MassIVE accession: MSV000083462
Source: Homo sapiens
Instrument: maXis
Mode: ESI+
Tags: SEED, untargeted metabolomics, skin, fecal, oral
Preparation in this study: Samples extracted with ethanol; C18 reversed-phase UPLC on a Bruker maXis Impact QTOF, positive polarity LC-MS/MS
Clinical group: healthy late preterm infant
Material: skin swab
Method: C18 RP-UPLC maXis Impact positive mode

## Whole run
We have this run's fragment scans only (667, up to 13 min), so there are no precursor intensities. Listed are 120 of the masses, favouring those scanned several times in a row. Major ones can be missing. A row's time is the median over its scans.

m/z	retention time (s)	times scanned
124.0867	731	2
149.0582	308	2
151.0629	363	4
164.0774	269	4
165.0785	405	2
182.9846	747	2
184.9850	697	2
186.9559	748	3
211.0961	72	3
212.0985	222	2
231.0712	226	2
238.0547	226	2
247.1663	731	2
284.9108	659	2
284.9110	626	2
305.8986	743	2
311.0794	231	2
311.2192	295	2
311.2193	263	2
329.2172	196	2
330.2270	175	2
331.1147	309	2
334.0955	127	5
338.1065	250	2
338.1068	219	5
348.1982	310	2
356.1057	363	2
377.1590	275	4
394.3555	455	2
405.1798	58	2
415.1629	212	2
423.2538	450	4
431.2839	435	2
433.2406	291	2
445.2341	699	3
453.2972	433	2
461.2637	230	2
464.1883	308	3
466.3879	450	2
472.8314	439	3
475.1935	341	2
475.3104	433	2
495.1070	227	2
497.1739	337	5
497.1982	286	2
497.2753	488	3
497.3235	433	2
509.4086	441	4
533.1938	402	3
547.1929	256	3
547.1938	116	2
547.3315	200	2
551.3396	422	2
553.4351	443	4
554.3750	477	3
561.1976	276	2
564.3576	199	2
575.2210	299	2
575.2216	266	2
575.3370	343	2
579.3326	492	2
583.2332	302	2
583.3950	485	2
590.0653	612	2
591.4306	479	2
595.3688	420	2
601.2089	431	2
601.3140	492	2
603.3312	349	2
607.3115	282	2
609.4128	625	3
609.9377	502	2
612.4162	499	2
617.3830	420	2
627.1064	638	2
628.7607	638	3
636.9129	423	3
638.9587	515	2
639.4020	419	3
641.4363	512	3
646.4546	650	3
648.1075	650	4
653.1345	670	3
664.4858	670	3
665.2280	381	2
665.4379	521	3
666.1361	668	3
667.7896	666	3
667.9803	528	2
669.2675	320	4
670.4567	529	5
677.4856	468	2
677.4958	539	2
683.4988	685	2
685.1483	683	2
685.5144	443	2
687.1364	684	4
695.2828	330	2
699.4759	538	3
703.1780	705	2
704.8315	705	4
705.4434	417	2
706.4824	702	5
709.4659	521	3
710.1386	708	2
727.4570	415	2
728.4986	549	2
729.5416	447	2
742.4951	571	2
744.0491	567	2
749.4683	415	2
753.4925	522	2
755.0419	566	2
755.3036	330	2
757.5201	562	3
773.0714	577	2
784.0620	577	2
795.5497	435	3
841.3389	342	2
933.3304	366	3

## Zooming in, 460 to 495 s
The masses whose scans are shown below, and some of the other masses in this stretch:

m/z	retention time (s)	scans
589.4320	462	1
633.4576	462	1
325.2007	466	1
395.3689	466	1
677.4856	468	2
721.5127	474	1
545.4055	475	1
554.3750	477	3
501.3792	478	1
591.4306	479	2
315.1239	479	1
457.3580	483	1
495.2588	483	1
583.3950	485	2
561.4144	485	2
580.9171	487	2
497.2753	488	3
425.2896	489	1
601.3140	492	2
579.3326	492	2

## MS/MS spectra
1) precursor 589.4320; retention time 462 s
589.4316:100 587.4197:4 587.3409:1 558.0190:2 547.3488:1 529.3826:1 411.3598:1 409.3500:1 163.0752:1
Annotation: Tentative composition C30H62NaO9+. This ion alone may not settle the call.

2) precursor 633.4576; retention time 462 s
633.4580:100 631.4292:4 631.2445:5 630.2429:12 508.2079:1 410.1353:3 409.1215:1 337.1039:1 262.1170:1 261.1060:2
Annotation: Tentative composition C32H66NaO10+. This ion alone may not settle the call.

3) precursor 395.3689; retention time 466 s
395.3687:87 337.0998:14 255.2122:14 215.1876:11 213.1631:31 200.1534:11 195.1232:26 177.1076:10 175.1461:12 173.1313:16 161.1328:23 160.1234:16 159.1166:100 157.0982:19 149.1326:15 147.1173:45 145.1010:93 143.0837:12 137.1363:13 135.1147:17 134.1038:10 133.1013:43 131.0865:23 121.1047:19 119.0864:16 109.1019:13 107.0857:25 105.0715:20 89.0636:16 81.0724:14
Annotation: Likely formula C29H50O2 ([M+H-2H2O]+, ion C29H47+).
Annotated peaks:
395.3687 = C29H47+ precursor
255.2122 = C19H27+
213.1631 = C16H21+
173.1313 = C13H17+
161.1328 = C12H17+
159.1166 = C12H15+
149.1326 = C11H17+
147.1173 = C11H15+
145.1010 = C11H13+
133.1013 = C10H13+
131.0865 = C10H11+
119.0864 = C9H11+
109.1019 = C8H13+
107.0857 = C8H11+
105.0715 = C8H9+

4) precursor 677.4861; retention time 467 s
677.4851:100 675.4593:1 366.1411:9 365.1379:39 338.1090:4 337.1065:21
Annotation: Tentative composition C34H70NaO11+. This ion alone may not settle the call.

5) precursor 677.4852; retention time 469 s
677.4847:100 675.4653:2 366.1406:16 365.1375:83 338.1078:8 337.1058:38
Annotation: Tentative composition C34H70NaO11+. This ion alone may not settle the call.

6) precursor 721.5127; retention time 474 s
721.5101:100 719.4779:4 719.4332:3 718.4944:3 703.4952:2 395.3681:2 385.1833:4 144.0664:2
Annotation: Tentative composition C36H74NaO12+. This ion alone may not settle the call.

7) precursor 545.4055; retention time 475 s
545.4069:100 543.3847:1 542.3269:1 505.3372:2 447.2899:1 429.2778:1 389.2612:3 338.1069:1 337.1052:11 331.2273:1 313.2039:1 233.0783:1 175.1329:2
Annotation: Tentative composition C28H58NaO8+. This ion alone may not settle the call.

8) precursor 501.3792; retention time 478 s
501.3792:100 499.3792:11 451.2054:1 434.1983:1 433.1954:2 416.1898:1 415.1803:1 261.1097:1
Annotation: Tentative composition C26H54NaO7+. This ion alone may not settle the call.

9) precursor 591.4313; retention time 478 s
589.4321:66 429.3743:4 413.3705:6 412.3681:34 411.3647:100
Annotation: Likely formula C35H58O7 ([M+H]+, ion C35H59O7+). A better scan would help confirm this.
Structure candidates for C35H58O7 [M+H]+, most likely first:
CCC(CCC(C)C1CCC2C3C(=O)C=C4CC(OC5OC(CO)C(O)C(O)C5O)CCC4(C)C3CCC12C)C(C)C (38%)
other (62%)
Annotated peaks:
429.3743 = C29H49O2+
411.3647 = C29H47O+

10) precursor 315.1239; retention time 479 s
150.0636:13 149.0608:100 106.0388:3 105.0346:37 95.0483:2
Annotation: [M+H]+ of C18H18O5; probably Diethylene glycol dibenzoate, O=C(OCCOCCOC(=O)c1ccccc1)c1ccccc1 or a near isomer.
Structure candidates for C18H18O5 [M+H]+, most likely first:
Diethylene glycol dibenzoate, O=C(OCCOCCOC(=O)c1ccccc1)c1ccccc1 (42%)
other (58%)
Annotated peaks:
149.0608 = C9H9O2+
105.0346 = C7H5O+

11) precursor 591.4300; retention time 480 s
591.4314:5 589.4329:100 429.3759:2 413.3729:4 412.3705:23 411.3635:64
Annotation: The ion is C35H59O7+. A better scan would help confirm this.

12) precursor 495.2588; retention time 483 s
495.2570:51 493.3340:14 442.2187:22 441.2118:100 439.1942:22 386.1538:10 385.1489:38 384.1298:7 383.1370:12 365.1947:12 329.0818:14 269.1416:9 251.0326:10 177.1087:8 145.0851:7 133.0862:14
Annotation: Precursor loses C4H8 to 439.1942. Ranked ion formulas (unconfirmed): C26H39O9+ 0.27.

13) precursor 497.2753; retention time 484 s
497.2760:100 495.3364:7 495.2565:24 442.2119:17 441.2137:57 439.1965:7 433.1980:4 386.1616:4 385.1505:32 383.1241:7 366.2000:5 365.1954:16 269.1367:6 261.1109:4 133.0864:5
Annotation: Likely formula C28H43O4P ([M+Na]+, ion C28H43NaO4P+). Likely class: Organic phosphoric acids and derivatives. This ion alone may not settle the call.
Annotated peaks:
497.2760 = C28H43NaO4P+ precursor
441.2137 = C24H35NaO4P+
439.1965 = C24H33NaO4P+
385.1505 = C20H27NaO4P+

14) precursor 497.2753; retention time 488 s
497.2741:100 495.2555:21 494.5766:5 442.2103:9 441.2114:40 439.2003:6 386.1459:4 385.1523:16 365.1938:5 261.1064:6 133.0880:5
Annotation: Tentative composition C24H41N4O5S+. A better scan would help confirm this.

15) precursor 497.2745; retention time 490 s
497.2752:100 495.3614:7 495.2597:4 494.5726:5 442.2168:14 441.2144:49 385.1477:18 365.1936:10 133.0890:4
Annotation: The ion is C28H43NaO4P+. This ion alone may not settle the call.

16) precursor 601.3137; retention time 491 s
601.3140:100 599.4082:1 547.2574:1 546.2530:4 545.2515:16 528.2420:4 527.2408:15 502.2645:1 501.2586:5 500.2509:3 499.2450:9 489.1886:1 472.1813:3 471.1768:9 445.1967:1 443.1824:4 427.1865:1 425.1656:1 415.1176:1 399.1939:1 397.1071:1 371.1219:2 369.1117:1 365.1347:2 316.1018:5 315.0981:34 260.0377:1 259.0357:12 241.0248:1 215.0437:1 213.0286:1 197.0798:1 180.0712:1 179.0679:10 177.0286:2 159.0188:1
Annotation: Likely formula C28H51O10P ([M+Na]+, ion C28H51NaO10P+). A better scan would help confirm this.
Annotated peaks:
601.3140 = C28H51NaO10P+ precursor
545.2515 = C24H43NaO10P+
527.2408 = C24H41NaO9P+
471.1768 = C20H33NaO9P+
443.1824 = C19H33NaO8P+
371.1219 = C15H25NaO7P+
179.0679 = C8H12NaO3+
177.0286 = C4H11NaO4P+

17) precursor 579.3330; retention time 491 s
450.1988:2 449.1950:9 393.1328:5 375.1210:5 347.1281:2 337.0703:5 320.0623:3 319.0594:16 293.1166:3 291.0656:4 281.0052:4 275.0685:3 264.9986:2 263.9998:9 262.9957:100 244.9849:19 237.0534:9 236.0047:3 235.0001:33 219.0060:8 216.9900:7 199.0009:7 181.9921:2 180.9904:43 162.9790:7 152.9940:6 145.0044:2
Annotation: Comes out with scan 16, and the two masses fit one molecule, C28H51O10P, as [M+Na]+ there and [M+H]+ here. So this ion is probably C28H52O10P+.
Structure candidates for C28H51O10P [M+H]+, most likely first:
CCCCOC(=O)CC(C(=O)OCCCC)P(=O)(OCCCC)C(CC(=O)OCCCC)C(=O)OCCCC (in silico) (13%)
other (87%)
Annotated peaks:
449.1950 = C20H34O9P+
393.1328 = C16H26O9P+
337.0703 = C12H18O9P+
244.9849 = C8H6O7P+
235.0001 = C7H8O7P+
216.9900 = C7H6O6P+
180.9904 = C4H6O6P+
162.9790 = C4H4O5P+
152.9940 = C3H6O5P+

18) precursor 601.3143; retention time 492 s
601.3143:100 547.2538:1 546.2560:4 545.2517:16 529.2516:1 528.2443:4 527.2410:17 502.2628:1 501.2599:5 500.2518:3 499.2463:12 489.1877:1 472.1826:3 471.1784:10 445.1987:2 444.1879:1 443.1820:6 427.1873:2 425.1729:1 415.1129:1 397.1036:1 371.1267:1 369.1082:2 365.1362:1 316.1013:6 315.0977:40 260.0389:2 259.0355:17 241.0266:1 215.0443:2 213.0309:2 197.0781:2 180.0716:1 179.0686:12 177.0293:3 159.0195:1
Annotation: Likely formula C28H51O10P ([M+Na]+, ion C28H51NaO10P+). A better scan would help confirm this.
Annotated peaks:
601.3143 = C28H51NaO10P+ precursor
545.2517 = C24H43NaO10P+
527.2410 = C24H41NaO9P+
471.1784 = C20H33NaO9P+
443.1820 = C19H33NaO8P+
427.1873 = C19H33NaO7P+
215.0443 = C7H13NaO4P+

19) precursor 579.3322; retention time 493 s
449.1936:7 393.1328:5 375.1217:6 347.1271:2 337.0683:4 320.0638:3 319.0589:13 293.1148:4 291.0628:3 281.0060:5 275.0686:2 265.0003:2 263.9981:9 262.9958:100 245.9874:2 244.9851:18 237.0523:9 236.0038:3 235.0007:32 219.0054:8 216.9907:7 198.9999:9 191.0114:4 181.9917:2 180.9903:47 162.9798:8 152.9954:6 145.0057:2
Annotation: Appears at about the same time as scan 16, and the two masses fit one molecule, C28H51O10P, as [M+Na]+ there and [M+H]+ here. The ion is then C28H52O10P+.
Structure candidates for C28H51O10P [M+H]+, most likely first:
CCCCOC(=O)CC(C(=O)OCCCC)P(=O)(OCCCC)C(CC(=O)OCCCC)C(=O)OCCCC (in silico) (13%)
other (87%)
Annotated peaks:
449.1936 = C20H34O9P+
393.1328 = C16H26O9P+
337.0683 = C12H18O9P+
244.9851 = C8H6O7P+
219.0054 = C7H8O6P+
216.9907 = C7H6O6P+
198.9999 = C4H8O7P+
180.9903 = C4H6O6P+
162.9798 = C4H4O5P+
152.9954 = C3H6O5P+

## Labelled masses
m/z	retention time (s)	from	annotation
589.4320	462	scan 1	tentatively C30H62NaO9+, in a PEG-type series, so probably a contaminant
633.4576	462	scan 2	tentatively C32H66NaO10+, in a PEG-type series, so probably a contaminant
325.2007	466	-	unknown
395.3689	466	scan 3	probably C29H50O2 [M+H-2H2O]+
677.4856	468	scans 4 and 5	tentatively C34H70NaO11+, in a PEG-type series, so probably a contaminant
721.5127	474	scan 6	tentatively C36H74NaO12+, in a PEG-type series, so probably a contaminant
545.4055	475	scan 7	tentatively C28H58NaO8+, in a PEG-type series, so probably a contaminant
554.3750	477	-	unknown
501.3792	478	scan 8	tentatively C26H54NaO7+, in a PEG-type series, so probably a contaminant
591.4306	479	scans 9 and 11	probably C35H58O7 [M+H]+
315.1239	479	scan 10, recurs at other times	likely Diethylene glycol dibenzoate or an isomer, C18H18O5 [M+H]+, usually a lab contaminant (perhaps background, or a peak's tail)
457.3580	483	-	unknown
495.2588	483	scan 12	unknown
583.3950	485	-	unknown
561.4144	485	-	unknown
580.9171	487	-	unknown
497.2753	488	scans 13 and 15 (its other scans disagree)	probably C28H43O4P [M+Na]+
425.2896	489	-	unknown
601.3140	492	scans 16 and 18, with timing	probably [M+Na]+ of the molecule that gives 579.3326 (C28H51O10P)
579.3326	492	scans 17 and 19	probably C28H51O10P [M+H]+

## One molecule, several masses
- At 492 s, 2 masses probably come from one molecule, C28H51O10P: 579.3326 [M+H]+ and 601.3140 [M+Na]+.